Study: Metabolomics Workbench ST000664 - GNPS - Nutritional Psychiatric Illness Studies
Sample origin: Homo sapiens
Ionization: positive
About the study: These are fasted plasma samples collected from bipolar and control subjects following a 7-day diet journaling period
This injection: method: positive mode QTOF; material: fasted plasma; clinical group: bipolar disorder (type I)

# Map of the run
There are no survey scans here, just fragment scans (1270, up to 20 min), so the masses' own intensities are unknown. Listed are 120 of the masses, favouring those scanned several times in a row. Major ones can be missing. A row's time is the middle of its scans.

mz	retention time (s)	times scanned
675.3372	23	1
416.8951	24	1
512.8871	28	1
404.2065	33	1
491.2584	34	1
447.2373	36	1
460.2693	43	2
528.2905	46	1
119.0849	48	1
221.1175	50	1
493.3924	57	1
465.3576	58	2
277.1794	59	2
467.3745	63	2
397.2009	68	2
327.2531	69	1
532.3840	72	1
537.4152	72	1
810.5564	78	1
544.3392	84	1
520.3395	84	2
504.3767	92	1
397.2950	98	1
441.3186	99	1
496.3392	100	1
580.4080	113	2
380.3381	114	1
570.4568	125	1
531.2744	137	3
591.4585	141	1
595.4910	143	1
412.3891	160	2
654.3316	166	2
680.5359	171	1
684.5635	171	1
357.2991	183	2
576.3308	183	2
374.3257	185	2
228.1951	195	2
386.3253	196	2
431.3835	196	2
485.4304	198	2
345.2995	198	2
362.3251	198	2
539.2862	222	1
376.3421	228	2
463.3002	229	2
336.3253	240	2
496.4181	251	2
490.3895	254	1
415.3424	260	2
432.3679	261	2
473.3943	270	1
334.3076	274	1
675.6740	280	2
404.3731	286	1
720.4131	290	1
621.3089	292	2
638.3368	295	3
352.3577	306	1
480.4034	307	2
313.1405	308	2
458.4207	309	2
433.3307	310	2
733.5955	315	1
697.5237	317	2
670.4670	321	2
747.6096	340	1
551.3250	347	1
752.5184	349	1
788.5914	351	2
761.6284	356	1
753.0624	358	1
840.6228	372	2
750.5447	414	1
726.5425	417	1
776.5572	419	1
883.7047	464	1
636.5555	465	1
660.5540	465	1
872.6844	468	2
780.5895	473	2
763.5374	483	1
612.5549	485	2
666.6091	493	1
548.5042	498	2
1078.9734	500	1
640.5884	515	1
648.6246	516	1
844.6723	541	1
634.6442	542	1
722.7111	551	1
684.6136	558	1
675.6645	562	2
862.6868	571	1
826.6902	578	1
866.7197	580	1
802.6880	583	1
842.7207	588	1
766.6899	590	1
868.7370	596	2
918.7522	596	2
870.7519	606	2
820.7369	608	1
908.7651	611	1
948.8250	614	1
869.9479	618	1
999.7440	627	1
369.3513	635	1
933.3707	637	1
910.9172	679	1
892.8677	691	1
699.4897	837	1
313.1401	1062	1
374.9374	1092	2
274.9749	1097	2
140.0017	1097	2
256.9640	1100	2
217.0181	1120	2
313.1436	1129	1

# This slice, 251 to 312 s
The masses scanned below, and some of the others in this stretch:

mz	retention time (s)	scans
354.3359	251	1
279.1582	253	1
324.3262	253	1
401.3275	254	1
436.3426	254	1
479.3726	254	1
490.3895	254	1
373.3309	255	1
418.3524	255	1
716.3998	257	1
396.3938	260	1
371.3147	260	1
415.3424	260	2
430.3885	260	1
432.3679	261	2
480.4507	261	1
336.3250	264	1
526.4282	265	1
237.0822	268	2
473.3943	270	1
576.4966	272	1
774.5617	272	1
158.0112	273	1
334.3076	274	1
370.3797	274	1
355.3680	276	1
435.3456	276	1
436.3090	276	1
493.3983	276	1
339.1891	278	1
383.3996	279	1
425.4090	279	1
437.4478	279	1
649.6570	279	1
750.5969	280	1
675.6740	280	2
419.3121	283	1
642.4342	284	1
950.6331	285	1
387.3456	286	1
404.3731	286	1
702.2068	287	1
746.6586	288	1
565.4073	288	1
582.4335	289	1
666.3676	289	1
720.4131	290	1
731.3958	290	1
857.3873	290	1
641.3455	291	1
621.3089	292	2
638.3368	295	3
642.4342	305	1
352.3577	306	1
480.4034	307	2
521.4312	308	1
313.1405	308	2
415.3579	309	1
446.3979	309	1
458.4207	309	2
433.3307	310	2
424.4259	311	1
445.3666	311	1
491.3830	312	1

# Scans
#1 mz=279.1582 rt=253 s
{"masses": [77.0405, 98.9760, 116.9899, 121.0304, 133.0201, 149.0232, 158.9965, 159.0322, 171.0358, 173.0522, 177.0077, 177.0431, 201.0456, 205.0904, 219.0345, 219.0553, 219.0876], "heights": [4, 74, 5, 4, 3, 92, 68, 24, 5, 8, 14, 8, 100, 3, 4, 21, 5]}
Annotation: Probably not a sample metabolite as such: calcium adduct ion, CaC10H27N2O4+. Confidence 0.73.

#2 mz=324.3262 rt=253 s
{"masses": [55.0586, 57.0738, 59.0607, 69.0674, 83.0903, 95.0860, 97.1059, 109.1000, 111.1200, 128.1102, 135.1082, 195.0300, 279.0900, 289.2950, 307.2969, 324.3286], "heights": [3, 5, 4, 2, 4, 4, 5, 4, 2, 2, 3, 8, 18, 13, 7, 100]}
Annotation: Ion formula probably C21H42NO+. A better scan would help confirm this.

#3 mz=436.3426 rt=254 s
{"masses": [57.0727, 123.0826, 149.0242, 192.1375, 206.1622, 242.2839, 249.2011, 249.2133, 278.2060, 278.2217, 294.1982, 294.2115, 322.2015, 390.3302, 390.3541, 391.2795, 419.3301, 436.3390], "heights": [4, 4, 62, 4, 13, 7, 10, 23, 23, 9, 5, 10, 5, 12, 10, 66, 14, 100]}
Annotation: The ion is C26H46NO4+. A better scan would help confirm this.

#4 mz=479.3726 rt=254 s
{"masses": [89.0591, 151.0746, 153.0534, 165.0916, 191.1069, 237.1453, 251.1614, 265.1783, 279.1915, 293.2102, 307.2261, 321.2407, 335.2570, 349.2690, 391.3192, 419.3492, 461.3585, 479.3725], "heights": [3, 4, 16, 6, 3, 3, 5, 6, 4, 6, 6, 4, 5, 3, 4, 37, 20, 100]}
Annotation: Ion C29H51O5+, likely [M+H]+ of C29H50O5; structure open. Confidence 0.83.

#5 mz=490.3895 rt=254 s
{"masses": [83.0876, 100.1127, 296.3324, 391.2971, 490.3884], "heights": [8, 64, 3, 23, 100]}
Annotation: Ion C30H52NO4+, likely [M+H]+ of C30H51NO4; structure open. Confidence 0.89. Likely class: Steroids and steroid derivatives.

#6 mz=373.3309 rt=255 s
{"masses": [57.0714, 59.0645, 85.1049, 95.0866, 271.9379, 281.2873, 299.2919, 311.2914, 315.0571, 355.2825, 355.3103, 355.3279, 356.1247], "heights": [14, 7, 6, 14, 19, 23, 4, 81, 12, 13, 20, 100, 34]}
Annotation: Ion formula probably C22H45O4+. A better scan would help confirm this. Much of the strong signal is not assigned to this ion.

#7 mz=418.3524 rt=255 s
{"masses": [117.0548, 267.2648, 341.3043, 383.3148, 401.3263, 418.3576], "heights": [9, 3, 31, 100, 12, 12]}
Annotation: Ion C23H48NO5+, likely [M+NH4]+ of C23H44O5; structure open. Confidence 0.99. Likely class: Glycerolipids.

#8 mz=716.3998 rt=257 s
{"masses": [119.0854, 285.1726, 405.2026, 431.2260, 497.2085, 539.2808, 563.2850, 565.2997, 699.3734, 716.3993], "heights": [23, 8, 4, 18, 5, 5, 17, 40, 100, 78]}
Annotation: Losses from the precursor: NH3 to 699.3734. Low-mass fragments fit 119.0854 C9H11+.

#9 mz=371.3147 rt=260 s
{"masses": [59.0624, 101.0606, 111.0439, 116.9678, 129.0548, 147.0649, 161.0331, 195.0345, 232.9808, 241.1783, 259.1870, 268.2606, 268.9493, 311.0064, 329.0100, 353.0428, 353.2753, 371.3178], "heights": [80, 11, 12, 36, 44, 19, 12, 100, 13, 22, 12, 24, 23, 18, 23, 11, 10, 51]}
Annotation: The ion is C22H43O4+. A better scan would help confirm this.

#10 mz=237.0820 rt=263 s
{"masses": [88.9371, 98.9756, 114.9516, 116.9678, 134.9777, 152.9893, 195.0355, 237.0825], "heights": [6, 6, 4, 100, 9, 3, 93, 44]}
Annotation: Likely inorganic or metal-containing ion. Confidence 0.93.

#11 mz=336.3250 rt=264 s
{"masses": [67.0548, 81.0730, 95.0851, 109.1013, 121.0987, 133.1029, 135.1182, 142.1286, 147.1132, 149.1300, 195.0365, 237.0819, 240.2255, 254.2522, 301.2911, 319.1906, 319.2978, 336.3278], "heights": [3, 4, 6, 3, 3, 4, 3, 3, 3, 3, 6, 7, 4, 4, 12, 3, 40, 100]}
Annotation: Ion formula probably C22H42NO+. Confidence 0.80.

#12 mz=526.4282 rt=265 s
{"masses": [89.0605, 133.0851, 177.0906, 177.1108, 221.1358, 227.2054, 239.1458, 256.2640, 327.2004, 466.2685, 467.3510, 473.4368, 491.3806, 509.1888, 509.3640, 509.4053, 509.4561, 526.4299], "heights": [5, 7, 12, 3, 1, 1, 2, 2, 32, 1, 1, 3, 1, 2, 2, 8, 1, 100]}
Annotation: Ion C27H60NO8+, likely [M+NH4]+ of C27H56O8; structure open. A better scan would help confirm this. Confidence 0.80.
Candidates for C27H56O8 [M+NH4]+, with the chance of each: CCCCCCCCCCCCCOCCOCCOCCOCCOCCOCCOCCO (0.06) | CCCCCCCCCCCC(C)OCCOCCOCCOCCOCCOCCOCCO (in silico) (0.04) | none of these (0.90)

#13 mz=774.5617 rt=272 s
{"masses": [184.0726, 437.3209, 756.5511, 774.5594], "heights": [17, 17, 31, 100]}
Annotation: A weak lead: PS O-36:2, C42H80NO9P, [M+H]+. Confidence 0.53.

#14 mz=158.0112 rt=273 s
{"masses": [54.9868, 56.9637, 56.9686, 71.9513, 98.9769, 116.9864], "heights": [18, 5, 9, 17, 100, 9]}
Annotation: Likely inorganic or metal-containing ion. Confidence 0.80.

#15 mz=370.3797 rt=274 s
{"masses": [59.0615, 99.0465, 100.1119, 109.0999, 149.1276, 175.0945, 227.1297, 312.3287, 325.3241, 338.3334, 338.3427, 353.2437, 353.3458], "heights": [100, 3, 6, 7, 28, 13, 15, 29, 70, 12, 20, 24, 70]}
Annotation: Losses from the precursor: C2H7N to 325.3241. Low-mass fragments fit 149.1276 C6H17N2O2+, 100.1119 C6H14N+, 59.0615 C2H7N2+.

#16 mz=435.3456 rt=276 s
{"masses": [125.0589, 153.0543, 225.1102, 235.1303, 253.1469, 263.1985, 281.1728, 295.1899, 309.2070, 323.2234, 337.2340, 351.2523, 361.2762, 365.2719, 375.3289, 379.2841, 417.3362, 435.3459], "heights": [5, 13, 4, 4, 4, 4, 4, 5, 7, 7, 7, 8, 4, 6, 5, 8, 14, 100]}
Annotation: Ion C27H47O4+, likely [M+H]+ of C27H46O4; structure open. Confidence 0.82.

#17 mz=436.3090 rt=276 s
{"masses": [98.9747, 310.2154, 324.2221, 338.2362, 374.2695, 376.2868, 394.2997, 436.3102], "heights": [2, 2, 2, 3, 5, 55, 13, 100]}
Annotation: Losses from the precursor: C2H2O to 394.2997, C2H4O2 to 376.2868.

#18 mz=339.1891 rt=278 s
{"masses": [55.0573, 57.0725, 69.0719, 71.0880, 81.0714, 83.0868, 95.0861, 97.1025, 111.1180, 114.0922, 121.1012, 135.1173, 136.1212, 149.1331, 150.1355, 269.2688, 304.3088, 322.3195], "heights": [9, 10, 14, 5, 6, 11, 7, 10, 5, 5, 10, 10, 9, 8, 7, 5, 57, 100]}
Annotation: Low-mass fragments fit 149.1331 C11H17+, 135.1173 C10H15+, 121.1012 C9H13+, 95.0861 C7H11+, 83.0868 C6H11+.

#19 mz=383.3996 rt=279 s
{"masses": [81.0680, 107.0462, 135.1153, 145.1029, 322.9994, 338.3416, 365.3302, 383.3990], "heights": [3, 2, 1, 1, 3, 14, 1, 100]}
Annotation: Ion formula probably C24H51N2O+. A better scan would help confirm this. Confidence 0.70.
Candidates for C24H50N2O [M+H]+, with the chance of each: N-[3-(dimethylamino)propyl]nonadecanamide, CCCCCCCCCCCCCCCCCCC(=O)NCCCN(C)C (0.14) | N-[2-(dimethylamino)ethyl]icosanamide, CCCCCCCCCCCCCCCCCCCC(=O)NCCN(C)C (0.03) | none of these (0.83)

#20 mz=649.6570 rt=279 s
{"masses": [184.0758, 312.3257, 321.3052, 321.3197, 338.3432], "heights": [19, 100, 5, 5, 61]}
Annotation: Ion formula probably C42H85N2O2+. Confidence 0.62.

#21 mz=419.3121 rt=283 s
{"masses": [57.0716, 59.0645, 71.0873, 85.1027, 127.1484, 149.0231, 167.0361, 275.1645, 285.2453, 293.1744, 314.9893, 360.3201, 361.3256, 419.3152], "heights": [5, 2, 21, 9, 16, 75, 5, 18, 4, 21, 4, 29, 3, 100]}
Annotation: Ion C26H43O4+, likely [M+H]+ of C26H42O4; structure open. A better scan would help confirm this. Confidence 0.76.

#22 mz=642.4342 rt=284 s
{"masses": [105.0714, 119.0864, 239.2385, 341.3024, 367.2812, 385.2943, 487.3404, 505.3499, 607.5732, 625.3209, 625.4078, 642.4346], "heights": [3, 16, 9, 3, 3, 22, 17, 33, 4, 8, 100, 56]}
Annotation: Losses from the precursor: NH3 to 625.4078. Low-mass fragments fit 119.0864 C9H11+.

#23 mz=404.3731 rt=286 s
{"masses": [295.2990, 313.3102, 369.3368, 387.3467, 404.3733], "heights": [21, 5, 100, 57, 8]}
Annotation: A weak lead: MG 20:0, C23H46O4, [M+NH4]+. Confidence 0.52.

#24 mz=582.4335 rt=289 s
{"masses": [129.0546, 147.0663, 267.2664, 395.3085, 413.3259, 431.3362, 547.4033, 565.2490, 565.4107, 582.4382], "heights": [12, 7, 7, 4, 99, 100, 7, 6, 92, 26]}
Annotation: Ion formula probably C33H60NO7+. Confidence 0.64.

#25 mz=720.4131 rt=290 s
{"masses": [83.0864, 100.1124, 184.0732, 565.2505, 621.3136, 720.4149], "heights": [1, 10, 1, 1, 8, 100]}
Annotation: Candidate ion formulas, none certain: C35H62NO14+, score 0.13. Low-mass fragments fit 100.1124 C6H14N+, 83.0864 C6H11+.

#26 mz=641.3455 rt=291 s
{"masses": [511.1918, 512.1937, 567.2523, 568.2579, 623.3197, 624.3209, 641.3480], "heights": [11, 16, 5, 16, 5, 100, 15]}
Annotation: Losses from the precursor: NH3 to 624.3209.

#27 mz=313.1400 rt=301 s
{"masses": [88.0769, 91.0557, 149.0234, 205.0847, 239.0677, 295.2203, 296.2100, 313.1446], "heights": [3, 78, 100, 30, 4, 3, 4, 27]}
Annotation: Ion formula probably C14H21N2O6+. The call may need more than this one scan. Confidence 0.58.

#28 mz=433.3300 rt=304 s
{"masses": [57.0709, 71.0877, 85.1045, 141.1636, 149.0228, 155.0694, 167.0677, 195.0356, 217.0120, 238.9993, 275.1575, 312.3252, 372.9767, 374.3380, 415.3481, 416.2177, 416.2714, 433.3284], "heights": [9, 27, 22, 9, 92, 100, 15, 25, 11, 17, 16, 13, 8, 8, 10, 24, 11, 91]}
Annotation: Ion C27H45O4+, likely [M+H]+ of C27H44O4; structure open. A better scan would help confirm this. Confidence 0.91.
Candidates for C27H44O4 [M+H]+, with the chance of each: 2-O-decyl 1-O-nonyl benzene-1,2-dicarboxylate, CCCCCCCCCCOC(=O)c1ccccc1C(=O)OCCCCCCCCC (0.06) | C=CC(C)(C)OC(=O)C(C)C1CCC2C3C(O)CC4CC(O)CCC4(C)C3CCC12C (0.04) | none of these (0.90)

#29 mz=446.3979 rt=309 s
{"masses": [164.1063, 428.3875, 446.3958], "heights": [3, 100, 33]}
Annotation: Ion formula probably C29H52NO2+. Confidence 0.73.
Candidates for C29H51NO2 [M+H]+, with the chance of each: Cc1c(C)c2c(c(C)c1NO)CCC(C)(CCCC(C)CCCC(C)CCCC(C)C)O2 (0.10) | Cc1c(N)c(C)c2c(c1CO)OC(C)(CCCC(C)CCCC(C)CCCC(C)C)CC2 (in silico) (0.04) | none of these (0.86)

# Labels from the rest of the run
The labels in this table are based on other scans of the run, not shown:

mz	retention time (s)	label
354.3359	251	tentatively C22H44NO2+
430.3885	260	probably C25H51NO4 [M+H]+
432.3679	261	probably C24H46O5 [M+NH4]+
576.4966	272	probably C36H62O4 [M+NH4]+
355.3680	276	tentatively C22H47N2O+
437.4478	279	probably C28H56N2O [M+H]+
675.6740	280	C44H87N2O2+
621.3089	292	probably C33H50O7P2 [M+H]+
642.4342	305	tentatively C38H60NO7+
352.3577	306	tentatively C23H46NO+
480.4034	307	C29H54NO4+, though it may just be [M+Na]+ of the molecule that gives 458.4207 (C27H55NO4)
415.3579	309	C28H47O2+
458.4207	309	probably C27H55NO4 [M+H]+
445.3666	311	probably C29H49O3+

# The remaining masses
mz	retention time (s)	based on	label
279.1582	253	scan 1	probably a calcium adduct ion
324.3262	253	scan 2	tentatively C21H42NO+
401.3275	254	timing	probably [M+H]+ of the molecule that gives 418.3524 (C23H44O5)
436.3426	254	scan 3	probably C26H46NO4+
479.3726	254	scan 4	probably C29H50O5 [M+H]+
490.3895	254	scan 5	probably C30H51NO4 [M+H]+
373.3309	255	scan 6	tentatively C22H45O4+ (the spectrum may be mixed)
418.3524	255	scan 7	probably C23H44O5 [M+NH4]+
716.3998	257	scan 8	no label
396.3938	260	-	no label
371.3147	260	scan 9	probably C22H43O4+
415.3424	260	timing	probably [M+H]+ of the molecule that gives 432.3679 (C24H46O5)
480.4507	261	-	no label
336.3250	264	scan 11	tentatively C22H42NO+
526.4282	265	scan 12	probably C27H56O8 [M+NH4]+
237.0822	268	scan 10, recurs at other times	probably an inorganic or metal-containing ion (perhaps background, or a peak's tail)
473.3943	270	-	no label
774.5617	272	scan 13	tentatively PS O-36:2, C42H80NO9P [M+H]+
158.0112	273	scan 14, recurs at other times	probably an inorganic or metal-containing ion (perhaps background, or a peak's tail)
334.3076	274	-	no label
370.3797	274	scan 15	no label
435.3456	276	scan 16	probably C27H46O4 [M+H]+
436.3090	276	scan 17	no label
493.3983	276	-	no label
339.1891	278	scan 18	no label
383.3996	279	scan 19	tentatively C24H51N2O+
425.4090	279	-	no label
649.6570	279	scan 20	tentatively C42H85N2O2+
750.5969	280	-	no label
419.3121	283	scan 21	probably C26H42O4 [M+H]+
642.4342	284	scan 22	no label
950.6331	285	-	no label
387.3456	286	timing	probably [M+H]+ of the molecule that gives 404.3731 (tentatively MG 20:0)
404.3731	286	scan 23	tentatively MG 20:0, C23H46O4 [M+NH4]+
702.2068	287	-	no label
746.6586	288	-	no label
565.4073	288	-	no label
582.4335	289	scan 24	tentatively C33H60NO7+
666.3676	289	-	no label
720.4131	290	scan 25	no label
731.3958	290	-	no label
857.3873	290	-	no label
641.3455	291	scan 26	no label
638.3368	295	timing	probably [M+NH4]+ of the molecule that gives 621.3089 (C33H50O7P2)
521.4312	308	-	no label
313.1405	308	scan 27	tentatively C14H21N2O6+
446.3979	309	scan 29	tentatively C29H52NO2+
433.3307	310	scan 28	probably C27H44O4 [M+H]+
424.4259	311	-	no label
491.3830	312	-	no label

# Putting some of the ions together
- At 255 s, 2 masses probably come from one molecule, C23H44O5: 418.3524 [M+NH4]+ and 401.3275 [M+H]+.
- At 261 s, 2 masses probably come from one molecule, C24H46O5: 432.3679 [M+NH4]+ and 415.3424 [M+H]+.
- At 286 s, 2 masses probably come from one molecule, tentatively MG 20:0 (C23H46O4): 404.3731 [M+NH4]+ and 387.3456 [M+H]+.
- At 292 s, 2 masses probably come from one molecule, C33H50O7P2: 621.3089 [M+H]+ and 638.3368 [M+NH4]+.